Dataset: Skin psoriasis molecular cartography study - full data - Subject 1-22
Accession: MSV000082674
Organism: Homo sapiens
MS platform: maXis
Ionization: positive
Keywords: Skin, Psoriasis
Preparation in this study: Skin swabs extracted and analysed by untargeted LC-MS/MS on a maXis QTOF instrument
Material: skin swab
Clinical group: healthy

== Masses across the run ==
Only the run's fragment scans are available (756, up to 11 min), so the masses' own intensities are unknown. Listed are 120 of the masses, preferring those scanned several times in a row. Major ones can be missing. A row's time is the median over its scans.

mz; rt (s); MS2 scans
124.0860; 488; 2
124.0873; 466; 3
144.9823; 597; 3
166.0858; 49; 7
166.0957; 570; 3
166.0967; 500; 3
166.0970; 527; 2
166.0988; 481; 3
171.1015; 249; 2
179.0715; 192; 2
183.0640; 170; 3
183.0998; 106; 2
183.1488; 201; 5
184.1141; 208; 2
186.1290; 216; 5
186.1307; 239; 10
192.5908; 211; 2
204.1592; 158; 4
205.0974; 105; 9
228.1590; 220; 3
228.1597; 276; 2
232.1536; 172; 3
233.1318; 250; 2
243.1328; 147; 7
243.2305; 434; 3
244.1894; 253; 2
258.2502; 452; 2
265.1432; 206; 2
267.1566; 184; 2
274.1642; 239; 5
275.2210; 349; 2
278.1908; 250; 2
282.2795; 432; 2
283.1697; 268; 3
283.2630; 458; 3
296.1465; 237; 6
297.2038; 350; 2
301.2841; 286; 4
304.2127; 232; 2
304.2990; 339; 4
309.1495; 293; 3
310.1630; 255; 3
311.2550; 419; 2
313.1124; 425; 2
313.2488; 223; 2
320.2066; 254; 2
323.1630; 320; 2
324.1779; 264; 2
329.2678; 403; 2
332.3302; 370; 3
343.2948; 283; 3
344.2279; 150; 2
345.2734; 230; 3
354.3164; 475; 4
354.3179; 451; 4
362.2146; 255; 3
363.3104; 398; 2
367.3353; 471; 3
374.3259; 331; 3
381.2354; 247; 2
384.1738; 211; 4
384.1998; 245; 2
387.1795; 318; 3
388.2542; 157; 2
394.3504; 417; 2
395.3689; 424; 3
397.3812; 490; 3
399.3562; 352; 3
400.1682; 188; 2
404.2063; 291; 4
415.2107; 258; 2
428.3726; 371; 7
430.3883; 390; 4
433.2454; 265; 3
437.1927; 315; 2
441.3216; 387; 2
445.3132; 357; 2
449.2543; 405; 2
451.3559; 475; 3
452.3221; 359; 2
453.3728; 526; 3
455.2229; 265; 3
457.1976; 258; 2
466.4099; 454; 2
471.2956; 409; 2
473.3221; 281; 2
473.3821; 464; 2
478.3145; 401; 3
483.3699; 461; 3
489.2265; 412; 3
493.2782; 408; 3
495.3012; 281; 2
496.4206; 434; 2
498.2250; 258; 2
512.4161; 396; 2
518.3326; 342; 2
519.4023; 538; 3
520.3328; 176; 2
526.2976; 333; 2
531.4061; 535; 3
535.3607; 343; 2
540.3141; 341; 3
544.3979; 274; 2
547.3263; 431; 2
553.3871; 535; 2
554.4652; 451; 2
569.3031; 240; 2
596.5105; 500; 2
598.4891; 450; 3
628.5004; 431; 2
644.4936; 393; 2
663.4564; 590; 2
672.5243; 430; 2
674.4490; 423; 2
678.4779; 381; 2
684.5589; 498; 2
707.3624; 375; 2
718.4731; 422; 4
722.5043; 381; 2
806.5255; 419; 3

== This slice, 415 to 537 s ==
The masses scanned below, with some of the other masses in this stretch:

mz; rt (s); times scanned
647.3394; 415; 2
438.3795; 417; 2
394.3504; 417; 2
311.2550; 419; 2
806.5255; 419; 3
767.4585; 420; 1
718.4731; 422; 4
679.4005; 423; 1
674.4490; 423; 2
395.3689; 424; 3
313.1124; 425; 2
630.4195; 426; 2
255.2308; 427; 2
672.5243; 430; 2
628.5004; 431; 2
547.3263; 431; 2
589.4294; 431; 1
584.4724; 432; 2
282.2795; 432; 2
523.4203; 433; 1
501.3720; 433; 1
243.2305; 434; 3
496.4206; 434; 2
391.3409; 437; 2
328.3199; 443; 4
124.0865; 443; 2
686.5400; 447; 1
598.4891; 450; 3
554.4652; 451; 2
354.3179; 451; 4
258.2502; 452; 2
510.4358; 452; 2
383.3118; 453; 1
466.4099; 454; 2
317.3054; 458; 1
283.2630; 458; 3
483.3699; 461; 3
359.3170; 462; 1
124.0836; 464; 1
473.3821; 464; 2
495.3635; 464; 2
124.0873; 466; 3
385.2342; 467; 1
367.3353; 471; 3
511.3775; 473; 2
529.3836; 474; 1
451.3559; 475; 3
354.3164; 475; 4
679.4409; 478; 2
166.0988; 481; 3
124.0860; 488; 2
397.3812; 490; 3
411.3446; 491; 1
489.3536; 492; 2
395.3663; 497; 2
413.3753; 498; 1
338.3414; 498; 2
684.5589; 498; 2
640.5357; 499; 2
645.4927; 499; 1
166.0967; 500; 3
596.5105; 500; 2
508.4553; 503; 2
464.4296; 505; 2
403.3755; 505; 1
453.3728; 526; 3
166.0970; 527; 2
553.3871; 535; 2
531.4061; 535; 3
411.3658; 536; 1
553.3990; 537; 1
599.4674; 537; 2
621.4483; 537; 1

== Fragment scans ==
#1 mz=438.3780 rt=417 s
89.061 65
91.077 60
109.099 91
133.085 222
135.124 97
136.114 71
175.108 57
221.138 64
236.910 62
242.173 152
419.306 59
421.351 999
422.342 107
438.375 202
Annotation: Ion C23H52NO6+, likely [M+NH4]+ of C23H48O6; structure open. This scan alone may not settle the call. (p = 0.72).
Annotated peaks: 438.375: C23H52NO6+ (precursor); 421.351: C23H49O6+ (loss of NH3)
Structure candidates for C23H48O6 [M+NH4]+, most likely first: 2-[2-[2-[2-(2-tridecoxyethoxy)ethoxy]ethoxy]ethoxy]ethanol, CCCCCCCCCCCCCOCCOCCOCCOCCOCCO 10%; CC(C)CCCCCCCCCCOCCOCCOCCOCCOCCO 3%; other 87%

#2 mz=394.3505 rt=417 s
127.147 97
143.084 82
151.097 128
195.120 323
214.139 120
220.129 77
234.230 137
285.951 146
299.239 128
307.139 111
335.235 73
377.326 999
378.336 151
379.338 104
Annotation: Composition C21H48NO5+; not identified further. This scan alone may not settle the call.

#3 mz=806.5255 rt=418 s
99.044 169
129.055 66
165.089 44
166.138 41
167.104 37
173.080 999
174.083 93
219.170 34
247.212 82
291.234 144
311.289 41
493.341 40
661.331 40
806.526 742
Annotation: Ion formula probably C41H76NO14+. (p = 0.59).
Annotated peaks: 806.526: C41H76NO14+ (precursor); 173.080: C8H13O4+; 129.055: C6H9O3+; 99.044: C5H7O2+

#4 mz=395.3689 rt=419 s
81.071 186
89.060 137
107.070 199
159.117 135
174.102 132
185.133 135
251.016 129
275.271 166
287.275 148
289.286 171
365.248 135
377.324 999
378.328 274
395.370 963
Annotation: Ion formula probably C29H47+. This scan alone may not settle the call. Some main peaks are unassigned, so the spectrum may be mixed.

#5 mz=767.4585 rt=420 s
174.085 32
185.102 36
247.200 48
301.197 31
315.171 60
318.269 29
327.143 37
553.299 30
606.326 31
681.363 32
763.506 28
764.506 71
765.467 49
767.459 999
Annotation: Ion formula probably C39H68NaO13+. Another ion of the same compound would help confirm this. (p = 0.51)

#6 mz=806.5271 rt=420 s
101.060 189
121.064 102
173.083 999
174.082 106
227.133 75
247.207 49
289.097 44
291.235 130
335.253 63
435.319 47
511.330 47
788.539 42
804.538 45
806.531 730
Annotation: Ion formula probably C41H76NO14+. (p = 0.59).
Annotated peaks: 806.531: C41H76NO14+ (precursor); 173.083: C11H11NO+•; 121.064: C8H9O+; 101.060: C5H9O2+

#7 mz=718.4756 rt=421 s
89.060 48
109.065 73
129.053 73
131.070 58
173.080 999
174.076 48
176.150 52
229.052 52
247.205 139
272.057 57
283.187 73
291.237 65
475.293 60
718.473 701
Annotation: Ion formula probably C37H68NO12+. (p = 0.57).
Annotated peaks: 718.473: C37H68NO12+ (precursor); 475.293: C24H43O9+; 272.057: C14H10NO5+; 247.205: C17H27O+; 174.076: C7H12NO4+; 173.080: C8H13O4+; 131.070: C6H11O3+; 109.065: C7H9O+; 89.060: C4H9O2+

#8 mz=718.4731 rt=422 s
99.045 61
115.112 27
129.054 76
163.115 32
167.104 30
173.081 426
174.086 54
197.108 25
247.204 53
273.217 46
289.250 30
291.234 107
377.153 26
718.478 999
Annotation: Ion formula probably C37H68NO12+. (p = 0.84).
Annotated peaks: 718.478: C37H68NO12+ (precursor); 247.204: C17H27O+; 173.081: C8H13O4+; 129.054: C6H9O3+; 115.112: C7H15O+

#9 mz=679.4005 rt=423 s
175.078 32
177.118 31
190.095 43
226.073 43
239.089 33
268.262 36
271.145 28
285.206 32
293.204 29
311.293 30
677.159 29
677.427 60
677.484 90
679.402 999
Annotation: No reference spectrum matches. No formula scored well.

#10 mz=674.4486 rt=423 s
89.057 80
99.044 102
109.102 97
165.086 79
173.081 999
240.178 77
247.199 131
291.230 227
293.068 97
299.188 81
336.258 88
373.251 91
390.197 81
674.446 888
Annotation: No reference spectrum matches. No formula scored well. Low-mass fragments fit 109.102 C8H13+.

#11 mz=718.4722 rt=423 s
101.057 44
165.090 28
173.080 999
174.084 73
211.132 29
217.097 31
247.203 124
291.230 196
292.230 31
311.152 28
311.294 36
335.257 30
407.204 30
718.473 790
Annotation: Ion formula probably C37H68NO12+. (p = 0.61).
Annotated peaks: 718.473: C37H68NO12+ (precursor); 291.230: C19H31O2+; 173.080: C8H13O4+

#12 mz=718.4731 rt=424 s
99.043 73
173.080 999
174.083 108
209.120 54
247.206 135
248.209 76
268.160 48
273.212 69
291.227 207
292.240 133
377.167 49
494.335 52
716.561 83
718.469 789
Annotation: Ion formula probably C37H68NO12+. This scan alone may not settle the call. (p = 0.82).
Annotated peaks: 718.469: C37H68NO12+ (precursor); 494.335: C24H48NO9+; 377.167: C13H29O12+; 292.240: C19H32O2+•; 247.206: C17H27O+; 173.080: C8H13O4+; 99.043: C5H7O2+

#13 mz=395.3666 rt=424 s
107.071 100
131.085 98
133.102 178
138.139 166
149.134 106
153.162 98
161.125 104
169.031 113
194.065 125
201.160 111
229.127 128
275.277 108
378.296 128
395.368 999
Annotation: Ion formula probably C29H47+. This scan alone may not settle the call.

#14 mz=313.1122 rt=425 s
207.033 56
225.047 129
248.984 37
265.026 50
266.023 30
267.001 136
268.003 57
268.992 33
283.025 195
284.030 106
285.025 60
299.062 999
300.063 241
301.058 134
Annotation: Likely siloxane background ion. (p = 0.95)

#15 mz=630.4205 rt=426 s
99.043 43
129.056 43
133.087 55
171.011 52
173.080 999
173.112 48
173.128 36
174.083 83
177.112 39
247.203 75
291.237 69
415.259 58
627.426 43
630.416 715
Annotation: Ion formula probably C33H60NO10+. (p = 0.66).
Annotated peaks: 630.416: C33H60NO10+ (precursor); 173.080: C8H13O4+; 133.087: C6H13O3+; 99.043: C5H7O2+

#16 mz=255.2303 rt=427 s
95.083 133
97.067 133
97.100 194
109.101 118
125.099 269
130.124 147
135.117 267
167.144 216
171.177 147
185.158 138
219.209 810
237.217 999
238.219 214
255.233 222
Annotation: Ion C16H31O2+, likely [M+H]+ of C16H30O2; structure open.

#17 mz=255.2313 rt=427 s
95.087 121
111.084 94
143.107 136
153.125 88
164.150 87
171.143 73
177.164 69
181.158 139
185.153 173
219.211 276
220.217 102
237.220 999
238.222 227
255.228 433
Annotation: Composition C16H31O2+; not identified further. (p = 1.00).
Annotated peaks: 237.220: C16H29O+ (loss of H2O); 219.211: C16H27+ (loss of 2 H2O); 185.153: C11H21O2+ (loss of C5H10); 181.158: C12H21O+ (loss of C4H10O); 177.164: C13H21+; 143.107: C8H15O2+; 95.087: C7H11+

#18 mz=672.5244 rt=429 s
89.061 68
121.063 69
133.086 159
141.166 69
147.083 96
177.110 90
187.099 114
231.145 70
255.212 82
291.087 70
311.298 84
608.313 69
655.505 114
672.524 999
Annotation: Ion formula probably C34H74NO11+.

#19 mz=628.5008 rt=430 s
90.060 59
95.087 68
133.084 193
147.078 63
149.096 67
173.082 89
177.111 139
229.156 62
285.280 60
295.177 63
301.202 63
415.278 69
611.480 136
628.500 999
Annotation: Ion formula probably C32H70NO10+.

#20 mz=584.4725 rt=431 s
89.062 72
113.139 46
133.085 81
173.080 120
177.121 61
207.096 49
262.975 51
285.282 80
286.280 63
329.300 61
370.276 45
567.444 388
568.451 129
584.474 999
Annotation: Ion formula probably C30H66NO9+. This scan alone may not settle the call.

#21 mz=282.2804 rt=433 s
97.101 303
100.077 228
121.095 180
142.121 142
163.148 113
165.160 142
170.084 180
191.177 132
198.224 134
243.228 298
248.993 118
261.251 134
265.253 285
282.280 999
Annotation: Composition C18H36NO+; not identified further. This scan alone may not settle the call.

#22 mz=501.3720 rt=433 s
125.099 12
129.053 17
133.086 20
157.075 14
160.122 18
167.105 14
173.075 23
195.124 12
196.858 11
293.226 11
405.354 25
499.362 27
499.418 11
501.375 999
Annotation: Ion formula probably C26H54NaO7+. Another ion of the same compound would help confirm this.

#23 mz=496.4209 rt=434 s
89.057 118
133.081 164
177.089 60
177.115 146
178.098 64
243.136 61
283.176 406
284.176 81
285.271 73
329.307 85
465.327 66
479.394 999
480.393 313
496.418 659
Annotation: Ion formula probably C26H58NO7+. (p = 0.58).
Annotated peaks: 496.418: C26H58NO7+ (precursor); 480.393: C25H54NO7+ (loss of CH4); 479.394: C26H55O7+ (loss of NH3); 283.176: C12H27O7+

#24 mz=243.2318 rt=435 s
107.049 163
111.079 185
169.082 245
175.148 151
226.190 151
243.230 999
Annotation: Ion formula probably C15H31O2+.

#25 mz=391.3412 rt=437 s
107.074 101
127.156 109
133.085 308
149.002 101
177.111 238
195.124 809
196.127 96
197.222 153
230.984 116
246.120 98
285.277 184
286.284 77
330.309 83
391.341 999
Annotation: Ion C22H47O5+, likely [M+H]+ of C22H46O5; structure open. (p = 0.89). Class: Organooxygen compounds. This scan alone may not settle the call.
Annotated peaks: 391.341: C22H47O5+ (precursor); 285.277: C18H37O2+; 195.124: C8H19O5+
Structure candidates for C22H46O5 [M+H]+, most likely first: 2-[2-[2-(2-tetradecoxyethoxy)ethoxy]ethoxy]ethanol, CCCCCCCCCCCCCCOCCOCCOCCOCCO 47%; other 53%

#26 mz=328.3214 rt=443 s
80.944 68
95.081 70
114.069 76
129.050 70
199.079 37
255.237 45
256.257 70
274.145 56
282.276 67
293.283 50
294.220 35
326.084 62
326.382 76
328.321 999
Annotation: Ion formula probably C20H42NO2+.

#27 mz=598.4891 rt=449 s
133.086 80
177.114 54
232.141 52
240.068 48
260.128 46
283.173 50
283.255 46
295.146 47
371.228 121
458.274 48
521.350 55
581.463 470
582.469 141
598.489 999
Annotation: Ion formula probably C31H68NO9+. This scan alone may not settle the call. (p = 0.70).
Annotated peaks: 598.489: C31H68NO9+ (precursor); 581.463: C31H65O9+ (loss of NH3); 371.228: C16H35O9+; 283.173: C12H27O7+
Structure candidates for C31H64O9 [M+NH4]+, most likely first: CCCCCCCCCCCCCCCOCCOCCOCCOCCOCCOCCOCCOCCO 19%; other 81%

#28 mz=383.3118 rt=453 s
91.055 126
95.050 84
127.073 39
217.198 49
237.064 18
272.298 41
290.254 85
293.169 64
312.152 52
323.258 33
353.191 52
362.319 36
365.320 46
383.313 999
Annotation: Ion formula probably C21H44NaO4+. Another ion of the same compound would help confirm this.

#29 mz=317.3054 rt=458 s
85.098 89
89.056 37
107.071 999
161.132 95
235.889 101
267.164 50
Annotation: Ion C19H41O3+, likely [M+H]+ of C19H40O3; structure open. (p = 0.96).
Annotated peaks: 107.071: C4H11O3+
Structure candidates for C19H40O3 [M+H]+, most likely first: 2-(2-pentadecoxyethoxy)ethanol, CCCCCCCCCCCCCCCOCCOCCO 50%; 2-[2-(3,7,11-trimethyldodecoxy)ethoxy]ethanol, CC(C)CCCC(C)CCCC(C)CCOCCOCCO 4%; other 46%

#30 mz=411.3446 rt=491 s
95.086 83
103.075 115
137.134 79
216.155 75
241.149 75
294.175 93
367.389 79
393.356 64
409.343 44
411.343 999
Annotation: Ion formula probably C23H48NaO4+. Another ion of the same compound would help confirm this.

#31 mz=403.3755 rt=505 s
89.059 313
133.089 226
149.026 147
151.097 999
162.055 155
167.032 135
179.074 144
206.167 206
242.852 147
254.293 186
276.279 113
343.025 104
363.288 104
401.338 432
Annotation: Ion formula probably C24H51O4+. This scan alone may not settle the call.

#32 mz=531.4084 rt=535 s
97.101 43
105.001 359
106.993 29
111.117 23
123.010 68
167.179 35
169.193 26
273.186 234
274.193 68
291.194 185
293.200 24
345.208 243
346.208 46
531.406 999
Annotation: Level 3: C30H58O5S | [M+H]+ | CCCCCCCCCCCCOC(=O)CCSCCC(=O)OCCCCCCC(O)CCCCC or isomer The spectrum does not place double bonds or branches.
Annotated peaks: 531.406: C30H59O5S+ (precursor); 345.208: C18H33O4S+; 291.194: C18H27O3+; 167.179: C12H23+; 123.010: C3H7O3S+; 111.117: C8H15+; 105.001: C3H5O2S+; 97.101: C7H13+

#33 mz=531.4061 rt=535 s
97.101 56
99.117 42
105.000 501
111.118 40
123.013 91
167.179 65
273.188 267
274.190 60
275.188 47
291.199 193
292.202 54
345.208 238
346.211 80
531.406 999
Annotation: [M+H]+ of C30H58O5S; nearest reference CCCCCCCCCCCCOC(=O)CCSCCC(=O)OCCCCCCC(O)CCCCC, or a close isomer. Chain, branch and double-bond positions are not determined.
Annotated peaks: 531.406: C30H59O5S+ (precursor); 345.208: C18H33O4S+; 291.199: C15H31O3S+; 273.188: C15H29O2S+; 167.179: C12H23+; 105.000: C3H5O2S+; 99.117: C7H15+; 97.101: C7H13+

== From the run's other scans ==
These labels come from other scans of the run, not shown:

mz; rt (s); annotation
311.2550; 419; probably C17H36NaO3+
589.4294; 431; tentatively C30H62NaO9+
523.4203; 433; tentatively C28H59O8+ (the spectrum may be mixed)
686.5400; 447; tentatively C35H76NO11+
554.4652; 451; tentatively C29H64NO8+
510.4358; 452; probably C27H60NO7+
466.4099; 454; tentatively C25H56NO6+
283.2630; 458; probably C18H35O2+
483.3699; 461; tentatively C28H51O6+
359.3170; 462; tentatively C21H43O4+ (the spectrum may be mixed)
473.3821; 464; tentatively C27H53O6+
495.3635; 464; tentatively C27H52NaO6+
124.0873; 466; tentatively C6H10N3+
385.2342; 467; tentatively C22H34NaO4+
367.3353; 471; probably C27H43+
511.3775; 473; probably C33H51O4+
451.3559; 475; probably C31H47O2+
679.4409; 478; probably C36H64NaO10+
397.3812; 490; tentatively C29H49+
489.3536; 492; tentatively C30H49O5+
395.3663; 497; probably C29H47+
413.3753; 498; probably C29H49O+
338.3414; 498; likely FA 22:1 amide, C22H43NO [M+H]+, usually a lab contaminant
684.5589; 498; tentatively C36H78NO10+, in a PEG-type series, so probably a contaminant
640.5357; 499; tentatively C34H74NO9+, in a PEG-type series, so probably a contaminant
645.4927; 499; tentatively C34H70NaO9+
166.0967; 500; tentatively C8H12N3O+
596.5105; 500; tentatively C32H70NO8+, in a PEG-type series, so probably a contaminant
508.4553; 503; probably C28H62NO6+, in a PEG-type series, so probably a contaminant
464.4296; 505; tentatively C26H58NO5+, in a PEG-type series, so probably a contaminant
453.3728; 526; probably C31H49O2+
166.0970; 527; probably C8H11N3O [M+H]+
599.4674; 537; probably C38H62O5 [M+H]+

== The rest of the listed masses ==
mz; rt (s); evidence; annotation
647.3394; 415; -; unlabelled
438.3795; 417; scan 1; probably C23H48O6 [M+NH4]+
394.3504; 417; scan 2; probably C21H48NO5+
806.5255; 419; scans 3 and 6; tentatively C41H76NO14+, in a PEG-type series, so probably a contaminant
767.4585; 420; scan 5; tentatively C39H68NaO13+
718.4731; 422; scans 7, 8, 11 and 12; tentatively C37H68NO12+, in a PEG-type series, so probably a contaminant
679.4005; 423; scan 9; unlabelled
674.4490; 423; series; probably a PEG-type polymer or detergent, one of a series with steps of C2H4O
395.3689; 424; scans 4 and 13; tentatively C29H47+ (the spectrum may be mixed)
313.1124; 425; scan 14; probably a siloxane background ion
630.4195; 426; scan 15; tentatively C33H60NO10+, in a PEG-type series, so probably a contaminant
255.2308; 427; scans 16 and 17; probably C16H30O2 [M+H]+
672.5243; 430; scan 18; tentatively C34H74NO11+, in a PEG-type series, so probably a contaminant
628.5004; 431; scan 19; tentatively C32H70NO10+, in a PEG-type series, so probably a contaminant
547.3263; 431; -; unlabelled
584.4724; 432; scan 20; tentatively C30H66NO9+, in a PEG-type series, so probably a contaminant
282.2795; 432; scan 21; probably C18H36NO+
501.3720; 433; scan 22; tentatively C26H54NaO7+
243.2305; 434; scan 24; tentatively C15H31O2+
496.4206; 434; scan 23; tentatively C26H58NO7+, in a PEG-type series, so probably a contaminant
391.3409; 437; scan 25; probably C22H46O5 [M+H]+
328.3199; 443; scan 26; tentatively C20H42NO2+
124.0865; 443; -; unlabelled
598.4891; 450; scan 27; tentatively C31H68NO9+
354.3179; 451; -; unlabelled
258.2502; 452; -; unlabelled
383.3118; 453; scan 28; tentatively C21H44NaO4+
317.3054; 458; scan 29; probably C19H40O3 [M+H]+
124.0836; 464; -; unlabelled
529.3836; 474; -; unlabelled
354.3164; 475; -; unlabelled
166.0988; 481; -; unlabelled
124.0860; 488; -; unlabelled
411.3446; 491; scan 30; tentatively C23H48NaO4+
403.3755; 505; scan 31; tentatively C24H51O4+
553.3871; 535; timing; probably [M+Na]+ of the molecule that gives 531.4061 (tentatively CCCCCCCCCCCCOC(=O)CCSCCC(=O)OCCCCCCC(O)CCCCC or an isomer), usually a lab contaminant
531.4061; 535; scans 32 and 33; tentatively CCCCCCCCCCCCOC(=O)CCSCCC(=O)OCCCCCCC(O)CCCCC or an isomer, C30H58O5S [M+H]+, usually a lab contaminant
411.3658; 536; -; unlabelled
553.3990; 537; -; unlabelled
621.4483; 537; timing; probably [M+Na]+ of the molecule that gives 599.4674 (C38H62O5)

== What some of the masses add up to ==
- At 535 s, 2 masses probably come from one molecule, tentatively CCCCCCCCCCCCOC(=O)CCSCCC(=O)OCCCCCCC(O)CCCCC or an isomer (C30H58O5S), usually a lab contaminant: 531.4061 [M+H]+ and 553.3871 [M+Na]+.
- At 537 s, 2 masses probably come from one molecule, C38H62O5: 599.4674 [M+H]+ and 621.4483 [M+Na]+.